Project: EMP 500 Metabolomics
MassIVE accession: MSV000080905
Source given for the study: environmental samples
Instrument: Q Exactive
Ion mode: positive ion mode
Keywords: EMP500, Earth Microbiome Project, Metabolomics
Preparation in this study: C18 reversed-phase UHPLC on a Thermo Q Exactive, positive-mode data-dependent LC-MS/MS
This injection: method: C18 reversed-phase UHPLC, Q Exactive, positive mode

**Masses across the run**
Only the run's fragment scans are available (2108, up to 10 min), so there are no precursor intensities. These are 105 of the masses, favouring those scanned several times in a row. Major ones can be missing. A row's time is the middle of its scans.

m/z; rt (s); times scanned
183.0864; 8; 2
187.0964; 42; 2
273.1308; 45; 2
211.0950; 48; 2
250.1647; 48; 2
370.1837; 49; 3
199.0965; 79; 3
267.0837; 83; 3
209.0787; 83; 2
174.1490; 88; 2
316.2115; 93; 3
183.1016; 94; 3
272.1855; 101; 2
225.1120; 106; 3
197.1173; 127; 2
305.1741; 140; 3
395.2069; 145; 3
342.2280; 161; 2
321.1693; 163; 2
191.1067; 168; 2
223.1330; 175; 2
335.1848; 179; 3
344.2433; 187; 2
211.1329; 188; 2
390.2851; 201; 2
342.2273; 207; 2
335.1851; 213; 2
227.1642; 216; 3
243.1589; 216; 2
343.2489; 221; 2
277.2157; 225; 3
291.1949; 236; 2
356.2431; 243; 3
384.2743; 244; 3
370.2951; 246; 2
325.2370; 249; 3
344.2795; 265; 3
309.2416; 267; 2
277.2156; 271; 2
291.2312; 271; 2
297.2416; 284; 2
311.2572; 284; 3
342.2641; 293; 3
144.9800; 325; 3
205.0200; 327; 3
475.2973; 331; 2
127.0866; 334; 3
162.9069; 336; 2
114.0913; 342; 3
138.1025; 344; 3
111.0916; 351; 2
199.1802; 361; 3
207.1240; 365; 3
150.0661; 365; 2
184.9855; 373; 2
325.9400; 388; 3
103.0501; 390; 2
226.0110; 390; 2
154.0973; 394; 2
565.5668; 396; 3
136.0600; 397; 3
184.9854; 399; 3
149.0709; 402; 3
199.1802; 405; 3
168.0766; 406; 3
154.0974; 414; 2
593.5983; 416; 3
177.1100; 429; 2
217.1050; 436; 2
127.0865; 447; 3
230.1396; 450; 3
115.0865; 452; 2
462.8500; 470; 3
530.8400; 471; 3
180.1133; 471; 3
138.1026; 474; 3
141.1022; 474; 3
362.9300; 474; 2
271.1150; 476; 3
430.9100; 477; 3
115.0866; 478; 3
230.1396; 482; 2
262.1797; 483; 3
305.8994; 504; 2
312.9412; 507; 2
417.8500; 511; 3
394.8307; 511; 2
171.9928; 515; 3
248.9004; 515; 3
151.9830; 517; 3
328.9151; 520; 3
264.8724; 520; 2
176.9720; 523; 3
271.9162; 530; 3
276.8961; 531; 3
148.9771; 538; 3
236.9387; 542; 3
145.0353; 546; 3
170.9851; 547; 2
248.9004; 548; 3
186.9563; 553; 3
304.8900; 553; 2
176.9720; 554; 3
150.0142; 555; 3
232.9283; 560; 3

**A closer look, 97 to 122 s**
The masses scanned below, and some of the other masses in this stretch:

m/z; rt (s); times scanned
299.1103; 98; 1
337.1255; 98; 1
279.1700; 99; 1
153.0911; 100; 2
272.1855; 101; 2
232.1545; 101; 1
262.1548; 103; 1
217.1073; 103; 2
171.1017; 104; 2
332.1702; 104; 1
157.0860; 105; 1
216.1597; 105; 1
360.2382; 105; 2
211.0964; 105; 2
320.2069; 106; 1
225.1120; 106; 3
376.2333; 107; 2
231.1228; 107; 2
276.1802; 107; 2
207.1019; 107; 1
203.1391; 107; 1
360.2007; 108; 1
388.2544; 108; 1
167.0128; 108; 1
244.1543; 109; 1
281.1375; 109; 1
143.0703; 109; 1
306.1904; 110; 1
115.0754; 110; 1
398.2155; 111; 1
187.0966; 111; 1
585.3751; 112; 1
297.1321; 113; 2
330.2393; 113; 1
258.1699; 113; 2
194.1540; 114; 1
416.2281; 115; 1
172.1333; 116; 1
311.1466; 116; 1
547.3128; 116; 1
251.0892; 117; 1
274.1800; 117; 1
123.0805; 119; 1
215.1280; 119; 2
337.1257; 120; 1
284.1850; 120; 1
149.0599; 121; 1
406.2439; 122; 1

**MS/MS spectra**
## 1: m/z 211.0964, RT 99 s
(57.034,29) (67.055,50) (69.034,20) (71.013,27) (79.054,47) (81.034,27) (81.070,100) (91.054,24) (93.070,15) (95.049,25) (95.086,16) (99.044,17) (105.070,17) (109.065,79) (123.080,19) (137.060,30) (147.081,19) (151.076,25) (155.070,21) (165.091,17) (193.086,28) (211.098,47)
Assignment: Composition C11H15O4+; not identified further.
Fragment ions:
57.034 = C3H5O+ (loss of C8H10O3)
67.055 = C5H7+ (loss of C6H8O4)
69.034 = C4H5O+ (loss of C7H10O3)
71.013 = C3H3O2+ (loss of C8H12O2)
79.054 = C6H7+ (loss of C5H8O4)
81.034 = C5H5O+ (loss of C6H10O3)
81.070 = C6H9+ (loss of C5H6O4)
91.054 = C7H7+ (loss of C4H8O4)
93.070 = C7H9+ (loss of C4H6O4)
95.049 = C6H7O+ (loss of C5H8O3)
95.086 = C7H11+ (loss of C4H4O4)
99.044 = C5H7O2+ (loss of C6H8O2)
105.070 = C8H9+ (loss of C3H6O4)
109.065 = C7H9O+ (loss of C4H6O3)
123.080 = C8H11O+ (loss of C3H4O3)
137.060 = C8H9O2+ (loss of C3H6O2)
147.081 = C10H11O+ (loss of CH2O2 + H2O)
151.076 = C9H11O2+ (loss of C2H4O2)
155.070 = C8H11O3+ (loss of C3H4O)
165.091 = C10H13O2+ (loss of CH2O2)
193.086 = C11H13O3+ (loss of H2O)
211.098 = C11H15O4+ (precursor)

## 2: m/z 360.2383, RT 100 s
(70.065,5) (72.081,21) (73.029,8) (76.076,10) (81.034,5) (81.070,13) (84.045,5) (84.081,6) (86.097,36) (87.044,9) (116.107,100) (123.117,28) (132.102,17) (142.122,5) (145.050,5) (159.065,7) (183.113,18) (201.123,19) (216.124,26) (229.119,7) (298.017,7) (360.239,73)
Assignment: Tentative composition C18H34NO6+.
Fragment ions:
70.065 = C4H8N+
72.081 = C4H10N+
73.029 = C3H5O2+
76.076 = C3H10NO+
81.034 = C5H5O+
81.070 = C6H9+
84.045 = C4H6NO+
84.081 = C5H10N+
86.097 = C5H12N+
87.044 = C4H7O2+
116.107 = C6H14NO+
123.117 = C9H15+
132.102 = C6H14NO2+
142.122 = C8H16NO+
145.050 = C6H9O4+
159.065 = C7H11O4+
216.124 = C10H18NO4+ (loss of C8H16O2)
360.239 = C18H34NO6+ (precursor)

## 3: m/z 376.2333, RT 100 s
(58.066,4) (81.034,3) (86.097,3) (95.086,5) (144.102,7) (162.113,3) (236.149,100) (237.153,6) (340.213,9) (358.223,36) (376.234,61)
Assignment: A weak lead: LDGTS 8:1;O, C18H33NO7, [M+H]+.
Fragment ions:
95.086 = C7H11+
144.102 = C7H14NO2+
236.149 = C10H22NO5+ (loss of C8H12O2)
340.213 = C18H30NO5+ (loss of 2 H2O)
358.223 = C18H32NO6+ (loss of H2O)
376.234 = C18H34NO7+ (precursor)

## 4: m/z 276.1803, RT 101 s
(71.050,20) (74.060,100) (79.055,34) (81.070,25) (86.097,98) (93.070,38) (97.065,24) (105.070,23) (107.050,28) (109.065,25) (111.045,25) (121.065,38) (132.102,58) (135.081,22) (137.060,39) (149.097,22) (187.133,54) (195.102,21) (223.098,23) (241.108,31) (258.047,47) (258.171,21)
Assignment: Tentative composition C13H26NO5+.
Fragment ions:
71.050 = C4H7O+
74.060 = C3H8NO+
79.055 = C6H7+
81.070 = C6H9+ (loss of C7H17NO5)
86.097 = C5H12N+ (loss of C8H14O5)
93.070 = C7H9+
97.065 = C6H9O+ (loss of C7H17NO4)
105.070 = C8H9+
107.050 = C7H7O+
109.065 = C7H9O+
111.045 = C6H7O2+
121.065 = C8H9O+
132.102 = C6H14NO2+ (loss of C7H12O3)
135.081 = C9H11O+
137.060 = C8H9O2+
149.097 = C10H13O+
187.133 = C10H19O3+ (loss of C3H7NO2)
195.102 = C11H15O3+
258.171 = C13H24NO4+ (loss of H2O)

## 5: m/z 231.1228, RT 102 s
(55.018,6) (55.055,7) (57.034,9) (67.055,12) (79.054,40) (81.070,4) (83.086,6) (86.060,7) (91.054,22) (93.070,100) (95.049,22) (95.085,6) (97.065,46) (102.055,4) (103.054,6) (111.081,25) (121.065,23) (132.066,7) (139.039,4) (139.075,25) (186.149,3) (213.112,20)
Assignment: Ion C11H19O5+, likely [M+H]+ of C11H18O5; structure open.
Fragment ions:
55.018 = C3H3O+ (loss of C8H16O4)
55.055 = C4H7+ (loss of C7H12O5)
57.034 = C3H5O+ (loss of C8H14O4)
67.055 = C5H7+ (loss of C6H12O5)
79.054 = C6H7+ (loss of C5H12O5)
81.070 = C6H9+ (loss of C5H10O5)
83.086 = C6H11+ (loss of C5H8O5)
91.054 = C7H7+
93.070 = C7H9+ (loss of C4H10O5)
95.049 = C6H7O+ (loss of C5H12O4)
95.085 = C7H11+ (loss of C4H8O5)
97.065 = C6H9O+ (loss of C5H10O4)
103.054 = C8H7+
111.081 = C7H11O+ (loss of C4H8O4)
121.065 = C8H9O+
139.075 = C8H11O2+ (loss of C3H8O3)
213.112 = C11H17O4+ (loss of H2O)

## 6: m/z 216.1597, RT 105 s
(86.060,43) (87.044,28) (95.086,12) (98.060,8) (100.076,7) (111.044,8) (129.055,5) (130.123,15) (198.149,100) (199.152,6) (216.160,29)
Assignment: Ion C11H22NO3+, likely [M+H]+ of C11H21NO3; structure open.
Fragment ions:
86.060 = C4H8NO+ (loss of C7H14O2)
87.044 = C4H7O2+ (loss of C7H15NO)
95.086 = C7H11+ (loss of C4H11NO3)
98.060 = C5H8NO+ (loss of C6H14O2)
100.076 = C5H10NO+ (loss of C6H12O2)
111.044 = C6H7O2+
129.055 = C6H9O3+ (loss of C5H13N)
130.123 = C7H16NO+ (loss of C4H6O2)
198.149 = C11H20NO2+ (loss of H2O)
216.160 = C11H22NO3+ (precursor)

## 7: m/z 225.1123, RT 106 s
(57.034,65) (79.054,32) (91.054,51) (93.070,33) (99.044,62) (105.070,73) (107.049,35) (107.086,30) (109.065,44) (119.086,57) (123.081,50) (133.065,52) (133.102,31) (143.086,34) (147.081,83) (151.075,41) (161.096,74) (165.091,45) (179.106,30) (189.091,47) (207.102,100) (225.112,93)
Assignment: Ion C12H17O4+, likely [M+H]+ of C12H16O4; structure open.
Fragment ions:
57.034 = C3H5O+ (loss of C9H12O3)
79.054 = C6H7+ (loss of C6H10O4)
91.054 = C7H7+ (loss of C5H10O4)
93.070 = C7H9+ (loss of C5H8O4)
99.044 = C5H7O2+ (loss of C7H10O2)
105.070 = C8H9+ (loss of C4H8O4)
107.049 = C7H7O+ (loss of C5H10O3)
107.086 = C8H11+ (loss of C4H6O4)
109.065 = C7H9O+ (loss of C5H8O3)
119.086 = C9H11+ (loss of C3H6O4)
123.081 = C8H11O+ (loss of C4H6O3)
133.065 = C9H9O+ (loss of C3H8O3)
133.102 = C10H13+ (loss of C2H4O4)
143.086 = C11H11+
147.081 = C10H11O+ (loss of C2H6O3)
151.075 = C9H11O2+ (loss of C3H6O2)
161.096 = C11H13O+ (loss of CH2O2 + H2O)
165.091 = C10H13O2+ (loss of C2H4O2)
179.106 = C11H15O2+ (loss of CH2O2)
189.091 = C12H13O2+ (loss of 2 H2O)
207.102 = C12H15O3+ (loss of H2O)
225.112 = C12H17O4+ (precursor)

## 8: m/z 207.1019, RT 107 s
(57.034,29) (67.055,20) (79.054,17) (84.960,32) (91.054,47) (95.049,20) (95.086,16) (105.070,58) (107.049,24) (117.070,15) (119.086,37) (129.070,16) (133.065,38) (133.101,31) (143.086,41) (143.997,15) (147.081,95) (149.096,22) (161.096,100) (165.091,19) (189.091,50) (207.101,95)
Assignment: Appears at about the same time as scan 7, and together they fit one molecule, C12H16O4, as [M+H]+ there and [M+H-H2O]+ here. That would make the ion C12H15O3+.
Fragment ions:
57.034 = C3H5O+ (loss of C9H10O2)
67.055 = C5H7+ (loss of C7H8O3)
79.054 = C6H7+ (loss of C6H8O3)
91.054 = C7H7+ (loss of C5H8O3)
95.049 = C6H7O+ (loss of C6H8O2)
95.086 = C7H11+ (loss of C5H4O3)
105.070 = C8H9+ (loss of C4H6O3)
107.049 = C7H7O+ (loss of C5H8O2)
117.070 = C9H9+ (loss of C3H6O3)
119.086 = C9H11+ (loss of C3H4O3)
129.070 = C10H9+ (loss of C2H6O3)
133.065 = C9H9O+ (loss of C3H6O2)
133.101 = C10H13+ (loss of C2H2O3)
143.086 = C11H11+ (loss of CH2O2 + H2O)
147.081 = C10H11O+ (loss of C2H4O2)
149.096 = C10H13O+ (loss of C2H2O2)
161.096 = C11H13O+ (loss of CH2O2)
165.091 = C10H13O2+ (loss of C2H2O)
189.091 = C12H13O2+ (loss of H2O)
207.101 = C12H15O3+ (precursor)

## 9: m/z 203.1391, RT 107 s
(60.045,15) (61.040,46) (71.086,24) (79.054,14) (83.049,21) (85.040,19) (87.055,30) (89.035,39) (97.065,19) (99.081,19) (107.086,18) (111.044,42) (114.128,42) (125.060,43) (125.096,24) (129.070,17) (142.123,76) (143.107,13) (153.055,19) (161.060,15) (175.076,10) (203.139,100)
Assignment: Composition C9H19N2O3+; not identified further.
Fragment ions:
60.045 = C2H6NO+ (loss of C7H13NO2)
71.086 = C5H11+ (loss of C4H8N2O3)
79.054 = C6H7+
83.049 = C5H7O+ (loss of C4H12N2O2)
85.040 = C3H5N2O+ (loss of C6H14O2)
87.055 = C3H7N2O+ (loss of C6H12O2)
89.035 = C2H5N2O2+ (loss of C7H14O)
97.065 = C6H9O+ (loss of C3H10N2O2)
99.081 = C6H11O+ (loss of C3H8N2O2)
107.086 = C8H11+
111.044 = C6H7O2+
114.128 = C7H16N+ (loss of C2H3NO3)
125.060 = C7H9O2+
125.096 = C8H13O+ (loss of CH6N2O2)
142.123 = C8H16NO+ (loss of CH3NO2)
143.107 = C8H15O2+ (loss of CH4N2O)
203.139 = C9H19N2O3+ (precursor)

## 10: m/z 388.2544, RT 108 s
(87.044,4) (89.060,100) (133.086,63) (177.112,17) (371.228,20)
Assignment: Best structure, with high confidence: Octaethylene glycol, OCCOCCOCCOCCOCCOCCOCCOCCO (C16H34O9, [M+NH4]+). Likely class: Organooxygen compounds.
Ranked candidates for C16H34O9 [M+NH4]+:
Octaethylene glycol, OCCOCCOCCOCCOCCOCCOCCOCCO: 91%
none of these: 9%
Fragment ions:
89.060 = C4H9O2+ (*CCOCCO)
133.086 = C6H13O3+ (*CCOCCOCCO)
177.112 = C8H17O4+ (*CCOCCOCCOCCO)
371.228 = C16H35O9+ (loss of NH3)

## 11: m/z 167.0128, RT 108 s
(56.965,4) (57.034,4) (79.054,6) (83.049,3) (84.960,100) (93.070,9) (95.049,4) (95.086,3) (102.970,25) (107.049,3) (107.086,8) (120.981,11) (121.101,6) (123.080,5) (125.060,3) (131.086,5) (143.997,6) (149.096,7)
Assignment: Likely inorganic or metal-containing ion.

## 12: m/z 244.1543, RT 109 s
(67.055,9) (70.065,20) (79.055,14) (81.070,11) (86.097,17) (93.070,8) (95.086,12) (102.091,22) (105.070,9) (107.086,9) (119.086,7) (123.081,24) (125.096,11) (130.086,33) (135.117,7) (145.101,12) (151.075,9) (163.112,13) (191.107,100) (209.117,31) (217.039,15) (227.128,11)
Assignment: Composition C12H22NO4+; not identified further.
Fragment ions:
67.055 = C5H7+ (loss of C7H15NO4)
79.055 = C6H7+ (loss of C6H15NO4)
81.070 = C6H9+ (loss of C6H13NO4)
93.070 = C7H9+ (loss of C5H13NO4)
95.086 = C7H11+ (loss of C5H11NO4)
105.070 = C8H9+
107.086 = C8H11+ (loss of C4H11NO4)
119.086 = C9H11+
123.081 = C8H11O+ (loss of C4H11NO3)
125.096 = C8H13O+ (loss of C4H9NO3)
135.117 = C10H15+ (loss of C2H7NO4)
145.101 = C11H13+
151.075 = C9H11O2+
163.112 = C11H15O+
191.107 = C12H15O2+ (loss of 2 H2O + NH3)
209.117 = C12H17O3+ (loss of H2O + NH3)
227.128 = C12H19O4+ (loss of NH3)

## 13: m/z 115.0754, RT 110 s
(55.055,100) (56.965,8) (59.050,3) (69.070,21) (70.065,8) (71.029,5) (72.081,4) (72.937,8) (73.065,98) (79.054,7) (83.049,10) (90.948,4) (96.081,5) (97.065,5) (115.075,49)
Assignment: Composition C6H11O2+; not identified further.
Fragment ions:
55.055 = C4H7+ (loss of C2H4O2)
69.070 = C5H9+ (loss of CH2O2)
73.065 = C4H9O+ (loss of C2H2O)
79.054 = C6H7+ (loss of 2 H2O)
83.049 = C5H7O+ (loss of CH4O)
97.065 = C6H9O+ (loss of H2O)
115.075 = C6H11O2+ (precursor)

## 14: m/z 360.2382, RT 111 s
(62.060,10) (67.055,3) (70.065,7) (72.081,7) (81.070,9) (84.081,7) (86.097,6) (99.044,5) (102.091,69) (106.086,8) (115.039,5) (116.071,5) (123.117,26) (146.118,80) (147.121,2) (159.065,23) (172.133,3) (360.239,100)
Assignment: Ion C18H34NO6+, likely [M+H]+ of C18H33NO6; structure open.
Ranked candidates for C18H33NO6 [M+H]+:
COC(=O)CCC(=O)OC1CC(C)(C)N(OCC(C)(C)O)C(C)(C)C1: 4%
CC(C)(O)CON1C(C)(C)CC(OC(=O)CCCC(=O)O)CC1(C)C: 3%
CC1(C)CC(O)CC(C)(C)N1CCOCCOC(=O)CCCC(=O)O (in silico): 3%
none of these: 90%
Fragment ions:
62.060 = C2H8NO+
70.065 = C4H8N+
72.081 = C4H10N+
81.070 = C6H9+
84.081 = C5H10N+
86.097 = C5H12N+
99.044 = C5H7O2+
102.091 = C5H12NO+
106.086 = C4H12NO2+
115.039 = C5H7O3+
116.071 = C5H10NO2+
123.117 = C9H15+
146.118 = C7H16NO2+
159.065 = C7H11O4+
172.133 = C9H18NO2+ (loss of C9H16O4)
360.239 = C18H34NO6+ (precursor)

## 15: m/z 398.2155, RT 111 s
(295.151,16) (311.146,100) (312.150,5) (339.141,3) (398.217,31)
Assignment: Elutes with scan 3, and together they fit one molecule, C18H33NO7, as [M+H]+ there and [M+Na]+ here. From this scan alone: Formula candidates: C24H32NO2S+, score 0.10.

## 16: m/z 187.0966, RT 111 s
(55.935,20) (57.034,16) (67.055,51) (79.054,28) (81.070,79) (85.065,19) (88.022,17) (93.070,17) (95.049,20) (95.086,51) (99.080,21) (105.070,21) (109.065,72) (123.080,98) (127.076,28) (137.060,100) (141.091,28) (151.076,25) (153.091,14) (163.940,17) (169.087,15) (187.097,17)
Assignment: Composition C9H15O4+; not identified further.
Fragment ions:
57.034 = C3H5O+ (loss of C6H10O3)
67.055 = C5H7+ (loss of C4H8O4)
79.054 = C6H7+ (loss of C3H8O4)
81.070 = C6H9+ (loss of C3H6O4)
85.065 = C5H9O+ (loss of C4H6O3)
93.070 = C7H9+ (loss of C2H6O4)
95.049 = C6H7O+ (loss of C3H8O3)
95.086 = C7H11+ (loss of C2H4O4)
99.080 = C6H11O+ (loss of C3H4O3)
105.070 = C8H9+
109.065 = C7H9O+ (loss of C2H6O3)
123.080 = C8H11O+ (loss of CH2O2 + H2O)
127.076 = C7H11O2+ (loss of C2H4O2)
137.060 = C8H9O2+
141.091 = C8H13O2+ (loss of CH2O2)
151.076 = C9H11O2+ (loss of 2 H2O)
169.087 = C9H13O3+ (loss of H2O)
187.097 = C9H15O4+ (precursor)

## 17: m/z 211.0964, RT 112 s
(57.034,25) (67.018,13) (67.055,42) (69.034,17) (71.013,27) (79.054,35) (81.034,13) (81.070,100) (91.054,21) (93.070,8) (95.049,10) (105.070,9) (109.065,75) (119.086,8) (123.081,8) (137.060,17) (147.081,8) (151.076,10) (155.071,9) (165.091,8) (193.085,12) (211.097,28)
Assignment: Composition C11H15O4+; not identified further.
Fragment ions:
57.034 = C3H5O+ (loss of C8H10O3)
67.018 = C4H3O+ (loss of C7H12O3)
67.055 = C5H7+ (loss of C6H8O4)
69.034 = C4H5O+ (loss of C7H10O3)
71.013 = C3H3O2+ (loss of C8H12O2)
79.054 = C6H7+ (loss of C5H8O4)
81.034 = C5H5O+ (loss of C6H10O3)
81.070 = C6H9+ (loss of C5H6O4)
91.054 = C7H7+ (loss of C4H8O4)
93.070 = C7H9+ (loss of C4H6O4)
95.049 = C6H7O+ (loss of C5H8O3)
105.070 = C8H9+ (loss of C3H6O4)
109.065 = C7H9O+ (loss of C4H6O3)
119.086 = C9H11+ (loss of C2H4O4)
123.081 = C8H11O+ (loss of C3H4O3)
137.060 = C8H9O2+ (loss of C3H6O2)
147.081 = C10H11O+ (loss of CH2O2 + H2O)
151.076 = C9H11O2+ (loss of C2H4O2)
155.071 = C8H11O3+ (loss of C3H4O)
165.091 = C10H13O2+ (loss of CH2O2)
193.085 = C11H13O3+ (loss of H2O)
211.097 = C11H15O4+ (precursor)

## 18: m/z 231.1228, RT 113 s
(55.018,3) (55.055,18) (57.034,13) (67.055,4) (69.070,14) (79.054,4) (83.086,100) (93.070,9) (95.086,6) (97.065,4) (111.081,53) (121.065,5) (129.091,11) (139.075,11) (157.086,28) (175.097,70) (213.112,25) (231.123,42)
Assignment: Composition C11H19O5+; not identified further.
Ranked candidates for C11H18O5 [M+H]+:
8-(oxiran-2-ylmethoxy)-8-oxooctanoic acid, O=C(O)CCCCCCC(=O)OCC1CO1: 24%
O=C1CCCCCCC(=O)OC(CO)CO1 (in silico): 3%
none of these: 73%
Fragment ions:
55.055 = C4H7+ (loss of C7H12O5)
57.034 = C3H5O+ (loss of C8H14O4)
67.055 = C5H7+ (loss of C6H12O5)
69.070 = C5H9+ (loss of C6H10O5)
83.086 = C6H11+ (loss of C5H8O5)
93.070 = C7H9+ (loss of C4H10O5)
95.086 = C7H11+ (loss of C4H8O5)
97.065 = C6H9O+ (loss of C5H10O4)
111.081 = C7H11O+ (loss of C4H8O4)
121.065 = C8H9O+
129.091 = C7H13O2+ (loss of C4H6O3)
139.075 = C8H11O2+ (loss of C3H8O3)
157.086 = C8H13O3+ (loss of C3H6O2)
175.097 = C8H15O4+ (loss of C3H4O)
213.112 = C11H17O4+ (loss of H2O)
231.123 = C11H19O5+ (precursor)

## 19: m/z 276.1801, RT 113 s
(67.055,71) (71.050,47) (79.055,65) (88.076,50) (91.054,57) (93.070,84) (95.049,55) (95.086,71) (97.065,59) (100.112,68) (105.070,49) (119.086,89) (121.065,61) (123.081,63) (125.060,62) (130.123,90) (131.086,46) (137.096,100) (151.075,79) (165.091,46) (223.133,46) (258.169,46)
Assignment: Tentative composition C13H26NO5+.
Fragment ions:
67.055 = C5H7+
71.050 = C4H7O+
79.055 = C6H7+
88.076 = C4H10NO+ (loss of C9H16O4)
91.054 = C7H7+
93.070 = C7H9+
95.049 = C6H7O+
95.086 = C7H11+ (loss of C6H15NO5)
97.065 = C6H9O+ (loss of C7H17NO4)
100.112 = C6H14N+ (loss of C7H12O5)
105.070 = C8H9+
119.086 = C9H11+
121.065 = C8H9O+
123.081 = C8H11O+
125.060 = C7H9O2+
130.123 = C7H16NO+ (loss of C6H10O4)
131.086 = C10H11+
137.096 = C9H13O+
151.075 = C9H11O2+
165.091 = C10H13O2+
223.133 = C13H19O3+ (loss of 2 H2O + NH3)
258.169 = C13H24NO4+ (loss of H2O)

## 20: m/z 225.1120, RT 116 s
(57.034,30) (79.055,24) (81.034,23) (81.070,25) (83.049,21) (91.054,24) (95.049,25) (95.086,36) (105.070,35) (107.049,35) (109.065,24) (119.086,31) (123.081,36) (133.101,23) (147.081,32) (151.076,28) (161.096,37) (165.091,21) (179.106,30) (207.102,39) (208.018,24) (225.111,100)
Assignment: Composition C12H17O4+; not identified further.
Fragment ions:
57.034 = C3H5O+ (loss of C9H12O3)
79.055 = C6H7+ (loss of C6H10O4)
81.034 = C5H5O+ (loss of C7H12O3)
81.070 = C6H9+ (loss of C6H8O4)
83.049 = C5H7O+ (loss of C7H10O3)
91.054 = C7H7+ (loss of C5H10O4)
95.049 = C6H7O+ (loss of C6H10O3)
95.086 = C7H11+ (loss of C5H6O4)
105.070 = C8H9+ (loss of C4H8O4)
107.049 = C7H7O+ (loss of C5H10O3)
109.065 = C7H9O+ (loss of C5H8O3)
119.086 = C9H11+ (loss of C3H6O4)
123.081 = C8H11O+ (loss of C4H6O3)
133.101 = C10H13+ (loss of C2H4O4)
147.081 = C10H11O+ (loss of C2H6O3)
151.076 = C9H11O2+ (loss of C3H6O2)
161.096 = C11H13O+ (loss of CH2O2 + H2O)
165.091 = C10H13O2+ (loss of C2H4O2)
179.106 = C11H15O2+ (loss of CH2O2)
207.102 = C12H15O3+ (loss of H2O)
225.111 = C12H17O4+ (precursor)

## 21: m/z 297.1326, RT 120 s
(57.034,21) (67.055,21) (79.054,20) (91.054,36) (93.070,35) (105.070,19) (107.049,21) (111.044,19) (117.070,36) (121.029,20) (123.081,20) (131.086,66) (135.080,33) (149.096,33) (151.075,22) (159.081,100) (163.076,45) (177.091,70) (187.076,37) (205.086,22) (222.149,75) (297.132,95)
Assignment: Ion C15H21O6+, likely [M+H]+ of C15H20O6; structure open.
Fragment ions:
57.034 = C3H5O+
67.055 = C5H7+
79.054 = C6H7+
91.054 = C7H7+
93.070 = C7H9+
105.070 = C8H9+ (loss of C7H12O6)
107.049 = C7H7O+ (loss of C8H14O5)
111.044 = C6H7O2+ (loss of C9H14O4)
117.070 = C9H9+ (loss of C6H12O6)
121.029 = C7H5O2+ (loss of C8H16O4)
123.081 = C8H11O+ (loss of C7H10O5)
131.086 = C10H11+ (loss of C5H10O6)
135.080 = C9H11O+ (loss of C6H10O5)
149.096 = C10H13O+ (loss of C5H8O5)
151.075 = C9H11O2+ (loss of C6H10O4)
159.081 = C11H11O+ (loss of C4H10O5)
163.076 = C10H11O2+ (loss of C5H10O4)
177.091 = C11H13O2+ (loss of C4H8O4)
187.076 = C12H11O2+
205.086 = C12H13O3+ (loss of C3H8O3)
297.132 = C15H21O6+ (precursor)

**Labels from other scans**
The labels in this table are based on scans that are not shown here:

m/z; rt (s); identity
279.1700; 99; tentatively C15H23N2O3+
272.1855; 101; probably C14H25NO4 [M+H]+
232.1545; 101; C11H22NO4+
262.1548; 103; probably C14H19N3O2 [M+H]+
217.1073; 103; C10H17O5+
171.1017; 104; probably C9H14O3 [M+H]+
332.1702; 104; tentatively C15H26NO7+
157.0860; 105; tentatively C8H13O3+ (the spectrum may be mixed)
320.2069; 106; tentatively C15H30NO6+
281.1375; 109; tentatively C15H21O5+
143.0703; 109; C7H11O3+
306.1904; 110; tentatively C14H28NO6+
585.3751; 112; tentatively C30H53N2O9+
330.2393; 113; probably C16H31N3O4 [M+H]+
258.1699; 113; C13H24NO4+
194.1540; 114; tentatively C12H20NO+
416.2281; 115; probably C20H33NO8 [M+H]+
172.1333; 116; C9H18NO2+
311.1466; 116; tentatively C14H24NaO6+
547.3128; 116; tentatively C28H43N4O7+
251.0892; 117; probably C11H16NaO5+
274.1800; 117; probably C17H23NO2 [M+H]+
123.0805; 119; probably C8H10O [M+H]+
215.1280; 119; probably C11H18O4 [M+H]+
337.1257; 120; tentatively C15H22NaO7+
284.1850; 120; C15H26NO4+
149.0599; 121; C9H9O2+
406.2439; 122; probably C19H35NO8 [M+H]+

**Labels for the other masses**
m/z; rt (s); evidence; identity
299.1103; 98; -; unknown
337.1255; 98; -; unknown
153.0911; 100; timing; probably [M+H-H2O]+ of the molecule that gives 171.1017 (C9H14O3)
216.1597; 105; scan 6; probably C11H21NO3 [M+H]+
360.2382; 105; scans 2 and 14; probably C18H33NO6 [M+H]+
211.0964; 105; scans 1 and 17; C11H15O4+
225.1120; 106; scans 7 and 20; probably C12H16O4 [M+H]+
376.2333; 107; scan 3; tentatively LDGTS 8:1;O, C18H33NO7 [M+H]+
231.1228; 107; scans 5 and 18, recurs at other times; probably C11H18O5 [M+H]+ (perhaps background, or a peak's tail)
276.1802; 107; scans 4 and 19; tentatively C13H26NO5+
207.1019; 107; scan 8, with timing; probably [M+H-H2O]+ of the molecule that gives 225.1120 (C12H16O4)
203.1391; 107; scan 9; C9H19N2O3+
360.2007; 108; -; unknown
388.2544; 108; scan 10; Octaethylene glycol, C16H34O9 [M+NH4]+, usually a lab contaminant
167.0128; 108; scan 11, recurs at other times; probably an inorganic or metal-containing ion (perhaps background, or a peak's tail)
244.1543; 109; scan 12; C12H22NO4+
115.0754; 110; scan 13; C6H11O2+
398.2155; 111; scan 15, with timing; probably [M+Na]+ of the molecule that gives 376.2333 (tentatively LDGTS 8:1;O)
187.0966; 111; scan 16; C9H15O4+
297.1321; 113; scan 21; probably C15H20O6 [M+H]+

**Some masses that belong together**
- At 104 s, 2 masses probably come from one molecule, C9H14O3: 171.1017 [M+H]+ and 153.0911 [M+H-H2O]+.
- At 106 s, 2 masses probably come from one molecule, C12H16O4: 225.1120 [M+H]+ and 207.1019 [M+H-H2O]+.
- At 107 s, 2 masses probably come from one molecule, tentatively LDGTS 8:1;O (C18H33NO7): 376.2333 [M+H]+ and 398.2155 [M+Na]+.